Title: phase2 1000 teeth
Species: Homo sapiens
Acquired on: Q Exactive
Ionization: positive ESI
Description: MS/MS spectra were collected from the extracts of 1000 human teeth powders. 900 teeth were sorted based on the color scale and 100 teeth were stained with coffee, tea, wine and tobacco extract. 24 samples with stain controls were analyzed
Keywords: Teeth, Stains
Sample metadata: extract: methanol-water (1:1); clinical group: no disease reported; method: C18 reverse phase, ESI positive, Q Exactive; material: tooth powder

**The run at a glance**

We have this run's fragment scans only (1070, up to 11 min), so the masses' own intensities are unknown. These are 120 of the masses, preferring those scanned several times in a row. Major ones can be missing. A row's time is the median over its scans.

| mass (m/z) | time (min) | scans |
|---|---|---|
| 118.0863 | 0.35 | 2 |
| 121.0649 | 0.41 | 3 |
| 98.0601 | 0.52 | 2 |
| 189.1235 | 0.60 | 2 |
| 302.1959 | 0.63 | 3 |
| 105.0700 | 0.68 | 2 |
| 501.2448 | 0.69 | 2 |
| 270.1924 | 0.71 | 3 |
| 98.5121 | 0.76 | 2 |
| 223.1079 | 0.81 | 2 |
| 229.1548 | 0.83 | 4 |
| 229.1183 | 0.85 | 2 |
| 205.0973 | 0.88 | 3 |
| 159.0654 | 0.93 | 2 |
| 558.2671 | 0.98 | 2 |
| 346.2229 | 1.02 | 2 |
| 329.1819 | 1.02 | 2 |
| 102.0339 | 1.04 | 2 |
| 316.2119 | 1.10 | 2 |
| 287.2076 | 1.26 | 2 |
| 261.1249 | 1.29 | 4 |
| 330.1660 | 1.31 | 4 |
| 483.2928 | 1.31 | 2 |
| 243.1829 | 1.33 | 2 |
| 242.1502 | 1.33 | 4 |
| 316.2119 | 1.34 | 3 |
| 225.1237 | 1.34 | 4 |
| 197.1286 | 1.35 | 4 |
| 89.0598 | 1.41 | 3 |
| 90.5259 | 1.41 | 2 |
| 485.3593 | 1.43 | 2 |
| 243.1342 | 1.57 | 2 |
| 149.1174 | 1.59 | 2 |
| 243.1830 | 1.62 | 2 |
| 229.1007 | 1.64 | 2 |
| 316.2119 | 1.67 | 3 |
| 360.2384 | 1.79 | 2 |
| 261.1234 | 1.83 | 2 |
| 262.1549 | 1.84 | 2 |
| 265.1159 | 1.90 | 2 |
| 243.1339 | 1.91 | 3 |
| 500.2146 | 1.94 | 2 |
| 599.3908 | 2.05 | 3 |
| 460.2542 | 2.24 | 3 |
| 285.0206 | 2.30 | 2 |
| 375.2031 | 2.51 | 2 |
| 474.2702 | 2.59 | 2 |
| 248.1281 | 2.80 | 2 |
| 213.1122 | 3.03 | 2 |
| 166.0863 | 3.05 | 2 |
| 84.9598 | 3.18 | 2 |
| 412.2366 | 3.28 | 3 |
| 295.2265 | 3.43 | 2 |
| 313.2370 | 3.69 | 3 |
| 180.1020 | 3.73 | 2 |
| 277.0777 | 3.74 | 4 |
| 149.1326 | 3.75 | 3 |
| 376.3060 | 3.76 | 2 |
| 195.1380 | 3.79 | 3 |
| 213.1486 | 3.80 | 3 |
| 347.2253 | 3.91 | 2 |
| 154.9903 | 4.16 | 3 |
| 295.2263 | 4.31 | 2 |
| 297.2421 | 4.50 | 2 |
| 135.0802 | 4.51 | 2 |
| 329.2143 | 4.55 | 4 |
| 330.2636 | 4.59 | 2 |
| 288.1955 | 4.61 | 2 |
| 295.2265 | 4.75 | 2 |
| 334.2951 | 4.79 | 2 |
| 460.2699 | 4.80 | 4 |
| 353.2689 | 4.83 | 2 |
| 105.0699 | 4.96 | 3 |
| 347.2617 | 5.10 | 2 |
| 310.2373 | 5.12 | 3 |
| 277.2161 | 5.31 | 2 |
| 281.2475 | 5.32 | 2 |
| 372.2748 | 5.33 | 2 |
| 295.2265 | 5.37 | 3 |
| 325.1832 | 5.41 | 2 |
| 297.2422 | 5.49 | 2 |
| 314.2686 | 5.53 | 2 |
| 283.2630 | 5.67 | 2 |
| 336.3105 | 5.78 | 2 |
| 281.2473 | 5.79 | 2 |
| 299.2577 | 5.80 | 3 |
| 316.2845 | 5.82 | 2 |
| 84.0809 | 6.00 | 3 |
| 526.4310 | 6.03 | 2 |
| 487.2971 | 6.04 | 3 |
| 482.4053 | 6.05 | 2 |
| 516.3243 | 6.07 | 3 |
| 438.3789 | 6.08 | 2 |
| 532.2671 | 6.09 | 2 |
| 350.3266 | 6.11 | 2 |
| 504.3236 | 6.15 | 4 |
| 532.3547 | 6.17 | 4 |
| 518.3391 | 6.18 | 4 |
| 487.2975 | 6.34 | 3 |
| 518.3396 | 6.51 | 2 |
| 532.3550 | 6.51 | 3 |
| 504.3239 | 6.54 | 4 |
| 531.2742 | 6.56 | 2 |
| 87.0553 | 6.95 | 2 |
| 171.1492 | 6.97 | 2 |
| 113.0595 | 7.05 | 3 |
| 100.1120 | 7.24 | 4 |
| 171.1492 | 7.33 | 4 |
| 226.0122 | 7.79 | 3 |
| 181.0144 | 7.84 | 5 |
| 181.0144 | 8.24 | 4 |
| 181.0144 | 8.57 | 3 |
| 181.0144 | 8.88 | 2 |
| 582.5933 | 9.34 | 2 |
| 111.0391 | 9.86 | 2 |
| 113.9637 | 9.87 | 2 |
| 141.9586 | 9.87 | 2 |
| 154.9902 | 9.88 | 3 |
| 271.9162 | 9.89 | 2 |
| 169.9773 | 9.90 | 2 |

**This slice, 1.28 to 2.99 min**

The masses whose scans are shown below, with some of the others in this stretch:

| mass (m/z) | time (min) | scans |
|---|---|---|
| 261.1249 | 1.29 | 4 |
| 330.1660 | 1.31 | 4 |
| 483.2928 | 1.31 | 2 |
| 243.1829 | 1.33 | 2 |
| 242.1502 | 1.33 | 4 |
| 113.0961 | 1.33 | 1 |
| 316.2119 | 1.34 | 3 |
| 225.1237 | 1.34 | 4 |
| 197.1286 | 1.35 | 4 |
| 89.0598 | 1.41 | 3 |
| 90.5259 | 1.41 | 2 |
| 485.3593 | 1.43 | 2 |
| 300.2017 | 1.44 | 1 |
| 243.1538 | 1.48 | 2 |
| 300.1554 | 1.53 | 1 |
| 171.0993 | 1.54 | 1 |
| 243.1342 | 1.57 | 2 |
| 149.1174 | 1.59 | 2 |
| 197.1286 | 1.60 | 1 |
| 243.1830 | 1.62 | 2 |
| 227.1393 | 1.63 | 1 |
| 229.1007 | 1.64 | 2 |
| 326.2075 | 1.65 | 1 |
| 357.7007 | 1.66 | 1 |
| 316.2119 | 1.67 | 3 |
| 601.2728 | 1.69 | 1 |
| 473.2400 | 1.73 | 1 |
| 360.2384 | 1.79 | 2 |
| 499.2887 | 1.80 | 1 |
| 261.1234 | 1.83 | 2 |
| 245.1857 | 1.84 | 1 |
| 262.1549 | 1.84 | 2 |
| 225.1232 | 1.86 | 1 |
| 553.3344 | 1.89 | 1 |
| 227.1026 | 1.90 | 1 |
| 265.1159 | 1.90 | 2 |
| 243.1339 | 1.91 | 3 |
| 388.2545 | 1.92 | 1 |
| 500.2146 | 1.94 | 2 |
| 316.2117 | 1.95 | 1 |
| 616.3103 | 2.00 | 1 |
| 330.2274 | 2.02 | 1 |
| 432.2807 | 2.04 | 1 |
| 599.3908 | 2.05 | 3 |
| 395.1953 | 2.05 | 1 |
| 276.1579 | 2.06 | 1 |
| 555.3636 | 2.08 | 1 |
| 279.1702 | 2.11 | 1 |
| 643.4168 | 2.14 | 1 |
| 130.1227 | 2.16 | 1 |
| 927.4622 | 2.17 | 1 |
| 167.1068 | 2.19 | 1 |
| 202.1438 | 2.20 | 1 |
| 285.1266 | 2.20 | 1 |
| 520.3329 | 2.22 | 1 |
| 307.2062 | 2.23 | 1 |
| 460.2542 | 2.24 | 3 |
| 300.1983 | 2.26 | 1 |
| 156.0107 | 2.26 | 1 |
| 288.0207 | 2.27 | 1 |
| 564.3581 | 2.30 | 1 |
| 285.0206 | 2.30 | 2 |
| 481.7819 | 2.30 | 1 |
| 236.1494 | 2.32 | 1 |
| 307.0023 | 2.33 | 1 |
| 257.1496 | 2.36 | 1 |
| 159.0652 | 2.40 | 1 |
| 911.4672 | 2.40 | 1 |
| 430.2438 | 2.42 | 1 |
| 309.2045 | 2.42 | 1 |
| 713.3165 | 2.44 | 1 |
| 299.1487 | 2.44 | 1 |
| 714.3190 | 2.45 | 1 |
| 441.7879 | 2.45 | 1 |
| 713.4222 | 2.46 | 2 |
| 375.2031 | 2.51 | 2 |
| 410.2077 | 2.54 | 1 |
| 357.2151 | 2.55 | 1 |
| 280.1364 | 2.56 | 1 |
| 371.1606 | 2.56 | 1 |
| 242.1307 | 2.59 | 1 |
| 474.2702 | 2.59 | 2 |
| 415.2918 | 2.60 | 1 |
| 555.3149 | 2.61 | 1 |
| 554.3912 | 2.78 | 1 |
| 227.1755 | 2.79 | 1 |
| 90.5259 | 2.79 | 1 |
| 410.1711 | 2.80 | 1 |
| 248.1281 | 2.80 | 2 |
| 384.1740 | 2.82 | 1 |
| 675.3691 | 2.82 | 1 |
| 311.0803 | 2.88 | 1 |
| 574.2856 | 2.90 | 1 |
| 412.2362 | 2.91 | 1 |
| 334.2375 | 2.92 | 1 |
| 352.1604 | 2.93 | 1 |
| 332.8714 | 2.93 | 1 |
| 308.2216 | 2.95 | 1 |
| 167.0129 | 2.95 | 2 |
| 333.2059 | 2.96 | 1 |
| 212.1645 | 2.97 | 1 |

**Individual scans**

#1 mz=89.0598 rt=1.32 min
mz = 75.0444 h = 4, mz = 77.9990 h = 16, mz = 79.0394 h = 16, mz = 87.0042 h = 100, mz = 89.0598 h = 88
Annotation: Ion formula C4H9O2+; adduct and structure open. This scan alone may not settle the call.

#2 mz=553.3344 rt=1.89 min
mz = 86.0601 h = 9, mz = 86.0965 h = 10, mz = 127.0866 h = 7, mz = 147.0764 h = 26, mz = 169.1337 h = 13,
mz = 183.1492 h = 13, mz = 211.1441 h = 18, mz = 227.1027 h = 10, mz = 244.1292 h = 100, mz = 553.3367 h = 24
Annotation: Likely formula C26H44N6O7 ([M+H]+, ion C26H45N6O7+).
Chance of each structure for C26H44N6O7 [M+H]+: CC(C)CC(N)C(=O)N1CCCC1C(=O)NC(C(=O)N1CCCC1C(=O)NC(CCC(N)=O)C(=O)O)C(C)C (0.54); none of these (0.46)
Annotated peaks: 553.3367 C26H45N6O7+ (precursor); 244.1292 C10H18N3O4+; 227.1027 C10H15N2O4+; 211.1441 C11H19N2O2+; 183.1492 C10H19N2O+; 169.1337 C9H17N2O+; 147.0764 C5H11N2O3+; 127.0866 C6H11N2O+; 86.0965 C5H12N+; 86.0601 C4H8NO+

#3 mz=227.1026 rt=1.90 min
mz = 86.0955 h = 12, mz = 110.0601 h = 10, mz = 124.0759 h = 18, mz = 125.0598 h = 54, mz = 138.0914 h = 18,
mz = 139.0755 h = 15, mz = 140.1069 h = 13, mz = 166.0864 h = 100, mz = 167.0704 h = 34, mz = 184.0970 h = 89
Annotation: Likely formula C10H14N2O4 ([M+H]+, ion C10H15N2O4+).
Annotated peaks: 184.0970 C9H14NO3+ (loss of HNCO); 167.0704 C9H11O3+ (loss of CH4N2O); 166.0864 C9H12NO2+ (loss of CH3NO2); 140.1069 C8H14NO+ (loss of C2HNO3); 139.0755 C8H11O2+ (loss of C2H4N2O2); 138.0914 C8H12NO+ (loss of C2H3NO3); 125.0598 C7H9O2+; 124.0759 C7H10NO+; 110.0601 C6H8NO+

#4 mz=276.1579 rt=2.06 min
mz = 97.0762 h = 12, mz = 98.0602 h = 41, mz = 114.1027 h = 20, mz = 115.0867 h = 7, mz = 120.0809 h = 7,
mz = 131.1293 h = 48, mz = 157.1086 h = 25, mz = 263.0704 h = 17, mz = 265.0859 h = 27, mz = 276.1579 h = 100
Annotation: Fragments with one fitting formula: 157.1086 C6H13N4O+, 131.1293 C5H15N4+, 120.0809 C8H10N+, 115.0867 C5H11N2O+, 114.1027 C5H12N3+, 98.0602 C5H8NO+, 97.0762 C5H9N2+. No confident formula. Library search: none.

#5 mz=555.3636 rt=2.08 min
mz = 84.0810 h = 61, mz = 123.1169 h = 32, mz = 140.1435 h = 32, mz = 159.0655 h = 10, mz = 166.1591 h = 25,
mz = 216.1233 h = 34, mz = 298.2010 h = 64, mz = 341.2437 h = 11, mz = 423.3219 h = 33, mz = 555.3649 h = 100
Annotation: Tentative composition C29H51N2O8+.
Annotated peaks: 555.3649 C29H51N2O8+ (precursor); 423.3219 C24H43N2O4+; 341.2437 C18H33N2O4+; 298.2010 C16H28NO4+; 216.1233 C10H18NO4+; 166.1591 C11H20N+; 159.0655 C7H11O4+; 140.1435 C9H18N+; 123.1169 C9H15+; 84.0810 C5H10N+

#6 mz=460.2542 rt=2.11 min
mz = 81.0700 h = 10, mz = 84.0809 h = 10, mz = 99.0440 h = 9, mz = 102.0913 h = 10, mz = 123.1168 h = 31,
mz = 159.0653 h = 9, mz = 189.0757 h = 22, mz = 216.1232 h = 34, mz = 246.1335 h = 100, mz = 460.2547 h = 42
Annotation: Likely formula C22H37NO9 ([M+H]+, ion C22H38NO9+).
Chance of each structure for C22H37NO9 [M+H]+: COC(=O)CCC(=O)OC1CC(C)(C)N(CCOC(=O)CCC(=O)OCCO)C(C)(C)C1 (in silico) (0.20); none of these (0.80)
Annotated peaks: 460.2547 C22H38NO9+ (precursor); 246.1335 C11H20NO5+; 216.1232 C10H18NO4+; 189.0757 C8H13O5+; 159.0653 C7H11O4+; 123.1168 C9H15+; 102.0913 C5H12NO+; 99.0440 C5H7O2+; 84.0809 C5H10N+; 81.0700 C6H9+

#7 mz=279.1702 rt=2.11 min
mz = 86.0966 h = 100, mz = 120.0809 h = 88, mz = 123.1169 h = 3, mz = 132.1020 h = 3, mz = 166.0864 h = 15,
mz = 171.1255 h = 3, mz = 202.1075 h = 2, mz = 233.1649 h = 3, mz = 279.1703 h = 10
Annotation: Tentatively H-Leu-Phe-OH, CC(C)CC(N)C(=O)NC(Cc1ccccc1)C(=O)O or a related isomer (C15H22N2O3, [M+H]+).
Annotated peaks: 279.1703 C15H23N2O3+ (precursor); 166.0864 C9H12NO2+; 120.0809 C8H10N+; 86.0966 C5H12N+

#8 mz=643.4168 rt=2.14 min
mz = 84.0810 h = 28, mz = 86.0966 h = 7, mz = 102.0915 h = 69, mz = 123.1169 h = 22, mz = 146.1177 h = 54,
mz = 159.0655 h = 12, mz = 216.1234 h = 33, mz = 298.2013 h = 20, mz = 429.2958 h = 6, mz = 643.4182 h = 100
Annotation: Tentative composition C33H59N2O10+.
Annotated peaks: 643.4182 C33H59N2O10+ (precursor); 429.2958 C22H41N2O6+; 298.2013 C16H28NO4+; 216.1234 C10H18NO4+; 159.0655 C7H11O4+; 146.1177 C7H16NO2+; 123.1169 C9H15+; 102.0915 C5H12NO+; 86.0966 C5H12N+; 84.0810 C5H10N+

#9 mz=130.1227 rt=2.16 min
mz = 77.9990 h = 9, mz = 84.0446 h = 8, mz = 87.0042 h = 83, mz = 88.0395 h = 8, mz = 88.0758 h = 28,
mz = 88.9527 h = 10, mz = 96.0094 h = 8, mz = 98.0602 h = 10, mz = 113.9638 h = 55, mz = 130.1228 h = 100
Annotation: Likely formula C7H15NO ([M+H]+, ion C7H16NO+).

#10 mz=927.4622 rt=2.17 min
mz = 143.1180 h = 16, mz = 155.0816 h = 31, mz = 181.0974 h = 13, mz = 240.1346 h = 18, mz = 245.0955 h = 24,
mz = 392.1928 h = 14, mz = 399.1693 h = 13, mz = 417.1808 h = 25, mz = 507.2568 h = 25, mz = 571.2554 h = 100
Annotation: Fragments with one fitting formula: 155.0816 C7H11N2O2+, 143.1180 C7H15N2O+. No confident formula. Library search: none.

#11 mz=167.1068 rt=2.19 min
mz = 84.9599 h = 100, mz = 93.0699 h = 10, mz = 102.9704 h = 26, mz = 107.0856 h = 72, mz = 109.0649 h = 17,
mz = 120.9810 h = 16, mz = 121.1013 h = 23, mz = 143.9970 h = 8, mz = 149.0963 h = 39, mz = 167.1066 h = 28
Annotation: Ion formula C10H15O2+; adduct and structure open. Possibly formed in the source.
Annotated peaks: 167.1066 C10H15O2+ (precursor); 149.0963 C10H13O+ (loss of H2O); 121.1013 C9H13+ (loss of CH2O2); 109.0649 C7H9O+ (loss of C3H6O); 107.0856 C8H11+ (loss of C2H4O2); 93.0699 C7H9+ (loss of C3H6O2)

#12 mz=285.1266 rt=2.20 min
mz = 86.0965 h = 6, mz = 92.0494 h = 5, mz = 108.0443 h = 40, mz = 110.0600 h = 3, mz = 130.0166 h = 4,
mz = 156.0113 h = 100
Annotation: Likely formula C13H20N2O3S ([M+H]+, ion C13H21N2O3S+).
Annotated peaks: 156.0113 C6H6NO2S+; 108.0443 C6H6NO+; 92.0494 C6H6N+; 86.0965 C5H12N+

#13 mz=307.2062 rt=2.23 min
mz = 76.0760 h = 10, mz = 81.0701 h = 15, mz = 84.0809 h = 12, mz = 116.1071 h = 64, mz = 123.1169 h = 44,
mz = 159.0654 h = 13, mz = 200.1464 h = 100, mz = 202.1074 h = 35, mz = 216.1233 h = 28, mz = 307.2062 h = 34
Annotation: Fragments with one fitting formula: 123.1169 C9H15+, 116.1071 C6H14NO+, 84.0809 C5H10N+, 81.0701 C6H9+, 76.0760 C3H10NO+. No confident formula. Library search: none.

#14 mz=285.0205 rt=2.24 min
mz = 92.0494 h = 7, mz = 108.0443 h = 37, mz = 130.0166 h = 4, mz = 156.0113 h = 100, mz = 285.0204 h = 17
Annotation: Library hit: Sulfachloropyridazine; C10H9ClN4O2S; [M+H]+; Nc1ccc(S(=O)(=O)Nc2ccc(Cl)nn2)cc1.
Annotated peaks: 285.0204 C10H10ClN4O2S+ (precursor); 156.0113 C6H6NO2S+; 130.0166 C4H5ClN3+; 108.0443 C6H6NO+; 92.0494 C6H6N+

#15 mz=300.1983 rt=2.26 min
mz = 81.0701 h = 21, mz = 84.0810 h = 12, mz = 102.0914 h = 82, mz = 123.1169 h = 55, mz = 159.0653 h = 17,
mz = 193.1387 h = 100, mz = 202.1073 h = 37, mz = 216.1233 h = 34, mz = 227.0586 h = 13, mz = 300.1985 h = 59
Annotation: Fragments with one fitting formula: 123.1169 C9H15+, 102.0914 C5H12NO+, 84.0810 C5H10N+, 81.0701 C6H9+. No confident formula. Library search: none.

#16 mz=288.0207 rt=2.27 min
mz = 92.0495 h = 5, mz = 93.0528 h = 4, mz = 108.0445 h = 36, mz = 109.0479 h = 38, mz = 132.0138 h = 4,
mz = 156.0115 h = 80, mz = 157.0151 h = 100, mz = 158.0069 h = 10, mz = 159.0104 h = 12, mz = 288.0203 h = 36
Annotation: Tentatively Cc1onc(NS(=O)(=O)c2ccc(N)cc2)c1Cl (C10H10ClN3O3S, [M+H]+).
Chance of each structure for C10H10ClN3O3S [M+H]+: Cc1onc(NS(=O)(=O)c2ccc(N)cc2)c1Cl (0.65); none of these (0.35)
Annotated peaks: 288.0203 C10H11ClN3O3S+ (precursor); 159.0104 C6H7O3S+; 156.0115 C6H6NO2S+; 108.0445 C6H6NO+; 92.0495 C6H6N+

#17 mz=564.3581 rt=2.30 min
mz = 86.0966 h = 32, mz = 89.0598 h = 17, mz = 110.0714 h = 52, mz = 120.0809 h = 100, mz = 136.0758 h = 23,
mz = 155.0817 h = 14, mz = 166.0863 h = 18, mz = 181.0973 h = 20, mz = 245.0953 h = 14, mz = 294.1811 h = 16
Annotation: Ion formula C24H54NO13+; adduct and structure open. This scan alone may not settle the call.
Annotated peaks: 245.0953 C18H13O+; 166.0863 C9H12NO2+; 89.0598 C4H9O2+

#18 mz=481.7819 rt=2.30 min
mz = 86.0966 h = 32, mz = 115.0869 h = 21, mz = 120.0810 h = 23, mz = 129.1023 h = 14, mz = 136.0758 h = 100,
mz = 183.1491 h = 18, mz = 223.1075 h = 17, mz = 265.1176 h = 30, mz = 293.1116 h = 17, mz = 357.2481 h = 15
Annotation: Fragments with one fitting formula: 136.0758 C8H10NO+, 129.1023 C6H13N2O+, 120.0810 C8H10N+, 115.0869 C5H11N2O+, 86.0966 C5H12N+. No confident formula. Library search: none.

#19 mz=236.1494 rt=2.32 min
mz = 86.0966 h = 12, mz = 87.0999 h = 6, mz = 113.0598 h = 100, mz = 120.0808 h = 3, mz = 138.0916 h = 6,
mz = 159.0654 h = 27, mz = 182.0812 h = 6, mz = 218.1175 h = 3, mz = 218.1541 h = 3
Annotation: Tentative composition C10H22NO5+.
Annotated peaks: 159.0654 C7H11O4+; 113.0598 C6H9O2+

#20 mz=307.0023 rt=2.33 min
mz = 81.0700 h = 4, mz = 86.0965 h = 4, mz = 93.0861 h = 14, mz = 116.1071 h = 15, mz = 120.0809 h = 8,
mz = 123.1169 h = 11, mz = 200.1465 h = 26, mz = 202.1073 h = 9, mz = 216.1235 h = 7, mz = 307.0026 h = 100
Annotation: Comes out with scan 14, and the two masses fit one molecule, C10H9ClN4O2S, as [M+H]+ there and [M+Na]+ here. The ion is then C10H9ClN4NaO2S+.

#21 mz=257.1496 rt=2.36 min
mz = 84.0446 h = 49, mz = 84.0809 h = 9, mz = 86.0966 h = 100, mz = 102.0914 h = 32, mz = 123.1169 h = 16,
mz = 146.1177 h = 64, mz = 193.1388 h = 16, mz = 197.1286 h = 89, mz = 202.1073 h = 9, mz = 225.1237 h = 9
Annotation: Likely formula C12H20N2O4 ([M+H]+, ion C12H21N2O4+).
Chance of each structure for C12H20N2O4 [M+H]+: Pyroglutamylleucine methyl ester, COC(=O)C(CC(C)C)NC(=O)C1CCC(=O)N1 (0.18); none of these (0.82)
Annotated peaks: 225.1237 C11H17N2O3+ (loss of CH4O); 202.1073 C9H16NO4+ (loss of C3H5N); 197.1286 C10H17N2O2+ (loss of C2H4O2); 146.1177 C7H16NO2+; 123.1169 C9H15+; 102.0914 C5H12NO+; 86.0966 C5H12N+; 84.0809 C5H10N+; 84.0446 C4H6NO+

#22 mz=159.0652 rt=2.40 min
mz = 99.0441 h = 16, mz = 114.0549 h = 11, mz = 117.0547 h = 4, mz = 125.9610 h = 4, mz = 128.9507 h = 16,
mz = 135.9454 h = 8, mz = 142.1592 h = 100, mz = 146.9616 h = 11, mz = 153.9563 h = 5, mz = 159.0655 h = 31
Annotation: Tentative composition C7H11O4+. This scan alone may not settle the call. Some main peaks are unassigned, so the spectrum may be mixed.

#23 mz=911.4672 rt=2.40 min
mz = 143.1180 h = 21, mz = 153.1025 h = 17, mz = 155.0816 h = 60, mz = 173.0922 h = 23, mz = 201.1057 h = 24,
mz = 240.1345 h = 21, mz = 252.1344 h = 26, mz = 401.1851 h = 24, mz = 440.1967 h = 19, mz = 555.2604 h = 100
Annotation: Fragments with one fitting formula: 173.0922 C7H13N2O3+, 155.0816 C7H11N2O2+, 153.1025 C8H13N2O+, 143.1180 C7H15N2O+. No confident formula. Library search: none.

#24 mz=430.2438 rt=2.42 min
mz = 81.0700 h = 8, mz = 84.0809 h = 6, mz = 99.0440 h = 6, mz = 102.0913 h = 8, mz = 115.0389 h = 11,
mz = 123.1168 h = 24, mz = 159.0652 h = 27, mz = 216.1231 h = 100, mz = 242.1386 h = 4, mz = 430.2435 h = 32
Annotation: Likely COC(=O)CCC(=O)OCCN1C(C)(C)CC(OC(=O)CCC(=O)OC)CC1(C)C (C21H35NO8, [M+H]+).
Chance of each structure for C21H35NO8 [M+H]+: COC(=O)CCC(=O)OCCN1C(C)(C)CC(OC(=O)CCC(=O)OC)CC1(C)C (0.78); none of these (0.22)
Annotated peaks: 430.2435 C21H36NO8+ (precursor); 242.1386 C12H20NO4+; 216.1231 C10H18NO4+; 159.0652 C7H11O4+; 123.1168 C9H15+; 115.0389 C5H7O3+; 102.0913 C5H12NO+; 99.0440 C5H7O2+; 84.0809 C5H10N+ tetrahydropyridinium (piperidine type); 81.0700 C6H9+

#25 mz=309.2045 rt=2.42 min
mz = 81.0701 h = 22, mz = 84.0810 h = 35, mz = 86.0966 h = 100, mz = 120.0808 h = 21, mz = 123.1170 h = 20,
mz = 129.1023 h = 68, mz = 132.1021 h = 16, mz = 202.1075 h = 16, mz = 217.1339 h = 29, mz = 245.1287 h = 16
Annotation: Fragments with one fitting formula: 132.1021 C6H14NO2+, 129.1023 C6H13N2O+, 123.1170 C9H15+, 120.0808 C8H10N+, 86.0966 C5H12N+, 84.0810 C5H10N+, 81.0701 C6H9+. No confident formula. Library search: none.

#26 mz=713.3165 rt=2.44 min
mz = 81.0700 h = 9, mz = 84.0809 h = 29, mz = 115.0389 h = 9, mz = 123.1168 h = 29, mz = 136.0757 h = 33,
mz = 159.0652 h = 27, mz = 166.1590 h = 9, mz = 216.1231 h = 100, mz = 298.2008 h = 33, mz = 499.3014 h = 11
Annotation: Likely formula C34H44N6O11 ([M+H]+, ion C34H45N6O11+). This scan alone may not settle the call.
Chance of each structure for C34H44N6O11 [M+H]+: CC(C)CC(NC(=O)C1CCC(=O)N1)C(=O)NC(CO)C(=O)NC(Cc1ccc(O)cc1)C(=O)NCC(=O)NC(Cc1ccc(O)cc1)C(=O)O (in silico) (0.11); none of these (0.89)
Annotated peaks: 298.2008 C16H28NO4+; 216.1231 C10H18NO4+; 166.1590 C11H20N+; 159.0652 C7H11O4+; 136.0757 C8H10NO+; 123.1168 C9H15+; 115.0389 C5H7O3+; 84.0809 C5H10N+; 81.0700 C6H9+

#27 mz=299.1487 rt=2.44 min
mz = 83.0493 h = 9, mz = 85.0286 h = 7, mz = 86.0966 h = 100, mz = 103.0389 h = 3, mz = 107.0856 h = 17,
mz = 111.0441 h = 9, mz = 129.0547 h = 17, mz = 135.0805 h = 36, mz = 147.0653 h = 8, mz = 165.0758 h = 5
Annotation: Fragments with one fitting formula: 135.0805 C9H11O+, 129.0547 C6H9O3+, 111.0441 C6H7O2+, 107.0856 C8H11+, 86.0966 C5H12N+, 85.0286 C4H5O2+, 83.0493 C5H7O+. No confident formula. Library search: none.

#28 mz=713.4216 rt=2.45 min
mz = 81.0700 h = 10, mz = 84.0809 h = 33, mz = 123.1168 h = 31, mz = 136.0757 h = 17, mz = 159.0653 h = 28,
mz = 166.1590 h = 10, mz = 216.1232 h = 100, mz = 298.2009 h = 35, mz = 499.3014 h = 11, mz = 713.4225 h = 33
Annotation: Tentative composition C36H61N2O12+.
Annotated peaks: 713.4225 C36H61N2O12+ (precursor); 499.3014 C25H43N2O8+; 298.2009 C16H28NO4+; 216.1232 C10H18NO4+; 166.1590 C11H20N+; 159.0653 C7H11O4+; 136.0757 C8H10NO+; 123.1168 C9H15+; 84.0809 C5H10N+; 81.0700 C6H9+

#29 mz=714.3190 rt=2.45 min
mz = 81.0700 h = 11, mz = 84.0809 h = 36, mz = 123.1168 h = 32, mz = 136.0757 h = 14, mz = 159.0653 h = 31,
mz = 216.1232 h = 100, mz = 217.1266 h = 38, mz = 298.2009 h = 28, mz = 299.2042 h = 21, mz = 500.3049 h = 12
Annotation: Fragments with one fitting formula: 136.0757 C8H10NO+, 123.1168 C9H15+, 84.0809 C5H10N+, 81.0700 C6H9+. No confident formula. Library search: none.

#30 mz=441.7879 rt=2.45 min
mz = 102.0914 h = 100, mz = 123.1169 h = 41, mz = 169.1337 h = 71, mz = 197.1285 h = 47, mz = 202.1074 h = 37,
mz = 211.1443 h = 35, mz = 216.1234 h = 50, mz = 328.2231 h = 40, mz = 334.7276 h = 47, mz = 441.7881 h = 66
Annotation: Fragments with one fitting formula: 169.1337 C9H17N2O+, 123.1169 C9H15+, 102.0914 C5H12NO+. No confident formula. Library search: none.

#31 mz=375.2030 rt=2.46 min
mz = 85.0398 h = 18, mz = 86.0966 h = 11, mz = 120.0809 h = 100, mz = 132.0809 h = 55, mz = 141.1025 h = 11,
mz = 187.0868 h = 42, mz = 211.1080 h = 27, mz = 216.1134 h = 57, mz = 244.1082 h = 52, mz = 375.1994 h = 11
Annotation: Tentatively CC(C)CC(NC(=O)C(Cc1c[nH]c2ccccc12)NC(=O)CN)C(=O)O or a related isomer (C19H26N4O4, [M+H]+).
Annotated peaks: 375.1994 C19H27N4O4+ (precursor); 244.1082 C13H14N3O2+; 216.1134 C12H14N3O+; 211.1080 C10H15N2O3+; 187.0868 C11H11N2O+; 141.1025 C7H13N2O+; 132.0809 C9H10N+; 120.0809 C8H10N+; 86.0966 C5H12N+; 85.0398 C3H5N2O+

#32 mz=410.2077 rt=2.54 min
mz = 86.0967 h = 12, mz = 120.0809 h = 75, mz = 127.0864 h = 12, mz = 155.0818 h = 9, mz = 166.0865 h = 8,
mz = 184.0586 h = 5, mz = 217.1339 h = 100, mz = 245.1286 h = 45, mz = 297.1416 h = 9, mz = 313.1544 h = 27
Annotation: [M+H]+ of C23H27N3O4; probably Pro-Phe-Phe, O=C(O)C(Cc1ccccc1)NC(=O)C(Cc1ccccc1)NC(=O)C1CCCN1 or a near isomer.
Annotated peaks: 313.1544 C18H21N2O3+ (loss of C5H7NO); 245.1286 C14H17N2O2+; 217.1339 C13H17N2O+; 166.0865 C9H12NO2+; 155.0818 C7H11N2O2+; 127.0864 C6H11N2O+; 120.0809 C8H10N+; 86.0967 C5H12N+

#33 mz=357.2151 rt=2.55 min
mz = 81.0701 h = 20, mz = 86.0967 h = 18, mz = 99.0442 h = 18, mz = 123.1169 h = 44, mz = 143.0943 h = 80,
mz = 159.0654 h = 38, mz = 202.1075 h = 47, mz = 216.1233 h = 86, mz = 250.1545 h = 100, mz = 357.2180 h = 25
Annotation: Tentative composition C19H30N2NaO3+. This ion alone may not settle the call.
Annotated peaks: 357.2180 C19H30N2NaO3+ (precursor); 216.1233 C11H17N2NaO+•; 202.1075 C10H15N2NaO+•; 159.0654 C8H10NNaO+•; 123.1169 C9H15+; 99.0442 C5H7O2+; 86.0967 C5H12N+; 81.0701 C6H9+

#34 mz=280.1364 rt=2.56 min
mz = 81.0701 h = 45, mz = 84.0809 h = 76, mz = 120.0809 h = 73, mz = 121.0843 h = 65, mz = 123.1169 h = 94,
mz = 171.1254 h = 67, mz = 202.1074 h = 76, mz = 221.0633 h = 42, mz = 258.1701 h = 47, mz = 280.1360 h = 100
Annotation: Losses from the precursor: C3H9N to 221.0633. Fragments with one fitting formula: 123.1169 C9H15+, 120.0809 C8H10N+, 84.0809 C5H10N+, 81.0701 C6H9+. No confident formula. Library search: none.

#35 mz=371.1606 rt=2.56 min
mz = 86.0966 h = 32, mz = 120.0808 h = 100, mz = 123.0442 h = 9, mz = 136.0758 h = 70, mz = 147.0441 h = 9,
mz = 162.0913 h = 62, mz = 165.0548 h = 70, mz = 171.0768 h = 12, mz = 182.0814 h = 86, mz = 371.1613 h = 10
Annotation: Tentatively CC(=O)NC(Cc1ccccc1)C(=O)NC(Cc1ccc(O)cc1)C(=O)O or a related isomer (C20H22N2O5, [M+H]+).
Annotated peaks: 371.1613 C20H23N2O5+ (precursor); 182.0814 C9H12NO3+; 171.0768 C7H11N2O3+; 165.0548 C9H9O3+; 162.0913 C10H12NO+; 147.0441 C9H7O2+; 136.0758 C8H10NO+; 123.0442 C7H7O2+; 120.0808 C8H10N+; 86.0966 C5H12N+

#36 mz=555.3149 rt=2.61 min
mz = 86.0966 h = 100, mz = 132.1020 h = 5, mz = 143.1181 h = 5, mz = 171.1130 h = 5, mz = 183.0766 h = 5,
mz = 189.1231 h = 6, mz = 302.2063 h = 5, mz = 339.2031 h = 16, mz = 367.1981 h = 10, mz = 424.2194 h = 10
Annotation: Likely formula C25H42N6O8 ([M+H]+, ion C25H43N6O8+).
Annotated peaks: 424.2194 C19H30N5O6+; 367.1981 C17H27N4O5+; 189.1231 C8H17N2O3+; 183.0766 C8H11N2O3+; 171.1130 C8H15N2O2+; 143.1181 C7H15N2O+; 132.1020 C6H14NO2+; 86.0966 C5H12N+

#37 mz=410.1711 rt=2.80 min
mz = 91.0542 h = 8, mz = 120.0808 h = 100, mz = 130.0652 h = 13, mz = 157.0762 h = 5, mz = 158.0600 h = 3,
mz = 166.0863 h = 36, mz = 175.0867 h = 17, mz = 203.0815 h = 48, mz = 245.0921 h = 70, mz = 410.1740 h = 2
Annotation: Likely formula C22H23N3O5 ([M+H]+, ion C22H24N3O5+).
Chance of each structure for C22H23N3O5 [M+H]+: O=C(CC1NC(=O)C(Cc2ccccc2)NC1=O)NC(Cc1ccccc1)C(=O)O (in silico) (0.17); none of these (0.83)
Annotated peaks: 410.1740 C22H24N3O5+ (precursor); 245.0921 C13H13N2O3+; 203.0815 C11H11N2O2+; 175.0867 C10H11N2O+; 166.0863 C9H12NO2+; 157.0762 C10H9N2+; 130.0652 C9H8N+; 120.0808 C8H10N+; 91.0542 C7H7+

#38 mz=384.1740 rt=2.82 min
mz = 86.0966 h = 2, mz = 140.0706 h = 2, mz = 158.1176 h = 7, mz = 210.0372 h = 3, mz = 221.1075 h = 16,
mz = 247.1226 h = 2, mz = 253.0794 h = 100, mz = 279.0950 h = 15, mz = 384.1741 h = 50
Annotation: [M+H]+ of Quetiapine (C21H25N3O2S); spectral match. OCCOCCN1CCN(C2=Nc3ccccc3Sc3ccccc32)CC1.
Annotated peaks: 384.1741 C21H26N3O2S+ (precursor); 279.0950 C17H15N2S+; 253.0794 C15H13N2S+; 247.1226 C17H15N2+; 221.1075 C15H13N2+; 210.0372 C13H8NS+; 158.1176 C8H16NO2+

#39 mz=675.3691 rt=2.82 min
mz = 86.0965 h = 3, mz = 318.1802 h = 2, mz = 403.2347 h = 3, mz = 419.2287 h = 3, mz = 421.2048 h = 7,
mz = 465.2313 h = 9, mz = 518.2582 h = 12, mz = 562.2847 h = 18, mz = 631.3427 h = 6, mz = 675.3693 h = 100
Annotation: Likely formula C31H52N6O9 ([M+Na]+, ion C31H52N6NaO9+).
Annotated peaks: 675.3693 C31H52N6NaO9+ (precursor); 562.2847 C25H41N5NaO8+; 518.2582 C23H37N5NaO7+; 86.0965 C5H12N+

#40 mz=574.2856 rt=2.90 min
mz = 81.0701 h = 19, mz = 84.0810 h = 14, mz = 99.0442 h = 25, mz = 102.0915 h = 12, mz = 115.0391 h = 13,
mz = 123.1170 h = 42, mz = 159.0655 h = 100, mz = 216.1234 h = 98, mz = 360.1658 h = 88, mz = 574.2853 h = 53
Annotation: Tentative composition C27H44NO12+.
Annotated peaks: 574.2853 C27H44NO12+ (precursor); 360.1658 C16H26NO8+; 216.1234 C10H18NO4+; 159.0655 C7H11O4+; 123.1170 C9H15+; 115.0391 C5H7O3+; 102.0915 C5H12NO+; 99.0442 C5H7O2+; 84.0810 C5H10N+; 81.0701 C6H9+

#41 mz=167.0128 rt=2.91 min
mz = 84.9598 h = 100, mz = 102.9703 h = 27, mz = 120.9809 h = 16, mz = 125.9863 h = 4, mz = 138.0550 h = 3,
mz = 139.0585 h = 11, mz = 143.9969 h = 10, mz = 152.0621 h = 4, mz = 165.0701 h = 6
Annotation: Reads as inorganic or metal-containing ion.

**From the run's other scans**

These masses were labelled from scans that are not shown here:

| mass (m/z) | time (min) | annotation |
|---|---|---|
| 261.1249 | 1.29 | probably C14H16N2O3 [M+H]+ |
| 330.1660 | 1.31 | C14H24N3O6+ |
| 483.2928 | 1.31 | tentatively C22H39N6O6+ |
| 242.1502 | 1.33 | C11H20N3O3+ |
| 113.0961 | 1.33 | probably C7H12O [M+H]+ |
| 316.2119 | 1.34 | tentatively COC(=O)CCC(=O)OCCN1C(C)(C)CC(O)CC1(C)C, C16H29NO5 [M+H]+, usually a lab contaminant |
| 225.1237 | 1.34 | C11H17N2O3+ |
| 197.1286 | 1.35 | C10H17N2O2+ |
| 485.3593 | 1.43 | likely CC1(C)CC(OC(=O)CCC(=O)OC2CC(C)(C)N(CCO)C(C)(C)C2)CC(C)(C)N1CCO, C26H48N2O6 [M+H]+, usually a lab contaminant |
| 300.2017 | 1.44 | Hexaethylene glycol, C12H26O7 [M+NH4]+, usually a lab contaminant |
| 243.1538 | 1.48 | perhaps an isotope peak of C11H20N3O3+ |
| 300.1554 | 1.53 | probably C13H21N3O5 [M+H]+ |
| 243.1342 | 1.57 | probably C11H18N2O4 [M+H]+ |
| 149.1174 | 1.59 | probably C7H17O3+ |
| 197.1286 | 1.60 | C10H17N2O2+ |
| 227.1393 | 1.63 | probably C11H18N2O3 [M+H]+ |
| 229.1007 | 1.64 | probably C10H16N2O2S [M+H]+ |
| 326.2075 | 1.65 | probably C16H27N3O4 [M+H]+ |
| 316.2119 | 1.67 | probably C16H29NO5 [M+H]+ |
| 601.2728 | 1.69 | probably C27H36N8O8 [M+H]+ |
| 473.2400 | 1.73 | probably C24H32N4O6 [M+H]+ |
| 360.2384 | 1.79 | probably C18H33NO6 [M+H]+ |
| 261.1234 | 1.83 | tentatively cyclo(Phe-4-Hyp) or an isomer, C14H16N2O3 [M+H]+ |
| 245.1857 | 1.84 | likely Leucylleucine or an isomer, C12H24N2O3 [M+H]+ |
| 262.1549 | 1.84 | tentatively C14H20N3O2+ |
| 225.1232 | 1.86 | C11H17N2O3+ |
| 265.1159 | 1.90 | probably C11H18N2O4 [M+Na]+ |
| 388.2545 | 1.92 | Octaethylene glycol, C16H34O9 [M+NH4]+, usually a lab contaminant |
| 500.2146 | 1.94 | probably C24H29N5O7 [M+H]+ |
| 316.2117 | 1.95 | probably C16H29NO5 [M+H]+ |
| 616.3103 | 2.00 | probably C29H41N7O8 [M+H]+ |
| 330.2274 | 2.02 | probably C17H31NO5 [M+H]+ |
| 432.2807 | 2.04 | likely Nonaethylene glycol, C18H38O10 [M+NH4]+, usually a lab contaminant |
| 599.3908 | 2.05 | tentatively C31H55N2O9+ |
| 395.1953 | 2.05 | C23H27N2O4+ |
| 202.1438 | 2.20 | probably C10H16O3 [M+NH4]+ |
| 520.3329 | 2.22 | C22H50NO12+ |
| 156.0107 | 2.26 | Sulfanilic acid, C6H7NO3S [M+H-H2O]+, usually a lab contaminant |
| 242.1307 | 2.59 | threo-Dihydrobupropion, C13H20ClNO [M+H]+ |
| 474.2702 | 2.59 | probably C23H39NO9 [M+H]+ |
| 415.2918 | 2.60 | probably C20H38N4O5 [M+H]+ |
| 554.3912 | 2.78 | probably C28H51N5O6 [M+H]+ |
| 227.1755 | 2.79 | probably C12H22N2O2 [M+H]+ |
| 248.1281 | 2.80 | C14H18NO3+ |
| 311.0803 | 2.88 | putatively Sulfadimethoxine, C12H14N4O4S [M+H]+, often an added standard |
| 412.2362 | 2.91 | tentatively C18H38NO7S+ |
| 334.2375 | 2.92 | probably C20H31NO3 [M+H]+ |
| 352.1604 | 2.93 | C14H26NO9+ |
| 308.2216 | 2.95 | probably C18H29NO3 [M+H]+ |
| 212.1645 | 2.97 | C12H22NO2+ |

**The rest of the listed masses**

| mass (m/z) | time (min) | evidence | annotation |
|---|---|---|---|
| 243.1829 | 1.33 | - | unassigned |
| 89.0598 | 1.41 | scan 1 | probably C4H9O2+ |
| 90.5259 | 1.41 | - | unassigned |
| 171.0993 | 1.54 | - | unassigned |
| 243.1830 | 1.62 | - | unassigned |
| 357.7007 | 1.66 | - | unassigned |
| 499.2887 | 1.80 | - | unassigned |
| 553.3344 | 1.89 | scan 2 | probably C26H44N6O7 [M+H]+ |
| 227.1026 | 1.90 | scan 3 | probably C10H14N2O4 [M+H]+ |
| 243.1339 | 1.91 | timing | probably [M+H]+ of the molecule that gives 265.1159 (C11H18N2O4) |
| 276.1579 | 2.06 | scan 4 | unassigned |
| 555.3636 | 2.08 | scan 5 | tentatively C29H51N2O8+ |
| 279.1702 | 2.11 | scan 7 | tentatively H-Leu-Phe-OH or an isomer, C15H22N2O3 [M+H]+ |
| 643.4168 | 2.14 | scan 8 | tentatively C33H59N2O10+ |
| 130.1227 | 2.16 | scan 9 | probably C7H15NO [M+H]+ |
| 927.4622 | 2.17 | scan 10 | unassigned |
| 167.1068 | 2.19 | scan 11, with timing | probably [M+H-H2O]+ of the molecule that gives 202.1438 (C10H16O3) |
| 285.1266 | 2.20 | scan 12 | probably C13H20N2O3S [M+H]+ |
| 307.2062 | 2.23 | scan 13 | unassigned |
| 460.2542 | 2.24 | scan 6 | probably C22H37NO9 [M+H]+ |
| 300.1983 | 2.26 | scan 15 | unassigned |
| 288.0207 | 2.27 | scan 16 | tentatively Cc1onc(NS(=O)(=O)c2ccc(N)cc2)c1Cl, C10H10ClN3O3S [M+H]+, often an added standard |
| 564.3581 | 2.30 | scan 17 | probably C24H54NO13+ |
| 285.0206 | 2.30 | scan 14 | putatively Sulfachloropyridazine, C10H9ClN4O2S [M+H]+, often an added standard |
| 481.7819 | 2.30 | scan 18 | unassigned |
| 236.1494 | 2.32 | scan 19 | tentatively C10H22NO5+ |
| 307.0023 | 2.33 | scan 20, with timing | probably [M+Na]+ of the molecule that gives 285.0206 (putatively Sulfachloropyridazine), often an added standard |
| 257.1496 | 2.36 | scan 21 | probably C12H20N2O4 [M+H]+ |
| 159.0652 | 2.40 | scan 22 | tentatively C7H11O4+ (the spectrum may be mixed) |
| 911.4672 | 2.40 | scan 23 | unassigned |
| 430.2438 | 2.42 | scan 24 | likely COC(=O)CCC(=O)OCCN1C(C)(C)CC(OC(=O)CCC(=O)OC)CC1(C)C, C21H35NO8 [M+H]+, usually a lab contaminant |
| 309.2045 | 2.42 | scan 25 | unassigned |
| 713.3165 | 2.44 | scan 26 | probably C34H44N6O11 [M+H]+ |
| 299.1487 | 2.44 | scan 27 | unassigned |
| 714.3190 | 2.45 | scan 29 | unassigned |
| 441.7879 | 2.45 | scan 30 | unassigned |
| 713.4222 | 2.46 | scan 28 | tentatively C36H61N2O12+ |
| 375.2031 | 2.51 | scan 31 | tentatively CC(C)CC(NC(=O)C(Cc1c[nH]c2ccccc12)NC(=O)CN)C(=O)O or an isomer, C19H26N4O4 [M+H]+ |
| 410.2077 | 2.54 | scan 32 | likely Pro-Phe-Phe or an isomer, C23H27N3O4 [M+H]+ |
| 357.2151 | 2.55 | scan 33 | tentatively C19H30N2NaO3+ |
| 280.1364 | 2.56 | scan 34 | unassigned |
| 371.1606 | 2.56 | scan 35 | tentatively CC(=O)NC(Cc1ccccc1)C(=O)NC(Cc1ccc(O)cc1)C(=O)O or an isomer, C20H22N2O5 [M+H]+ |
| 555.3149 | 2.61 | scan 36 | probably C25H42N6O8 [M+H]+ |
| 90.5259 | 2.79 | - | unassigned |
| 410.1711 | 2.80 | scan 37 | probably C22H23N3O5 [M+H]+ |
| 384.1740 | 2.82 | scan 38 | putatively Quetiapine, C21H25N3O2S [M+H]+ |
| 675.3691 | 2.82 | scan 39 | probably C31H52N6O9 [M+Na]+ |
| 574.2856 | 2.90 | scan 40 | tentatively C27H44NO12+ |
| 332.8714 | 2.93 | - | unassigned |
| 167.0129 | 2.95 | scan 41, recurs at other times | probably an inorganic or metal-containing ion (perhaps background, or a peak's tail) |
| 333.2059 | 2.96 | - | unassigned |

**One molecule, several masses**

- At 1.90 min, 2 masses probably come from one molecule, C11H18N2O4: 265.1159 [M+Na]+ and 243.1339 [M+H]+.
- At 2.20 min, 2 masses probably come from one molecule, C10H16O3: 202.1438 [M+NH4]+ and 167.1068 [M+H-H2O]+.
- At 2.30 min, 2 masses probably come from one molecule, putatively Sulfachloropyridazine (C10H9ClN4O2S), often an added standard: 285.0206 [M+H]+ and 307.0023 [M+Na]+.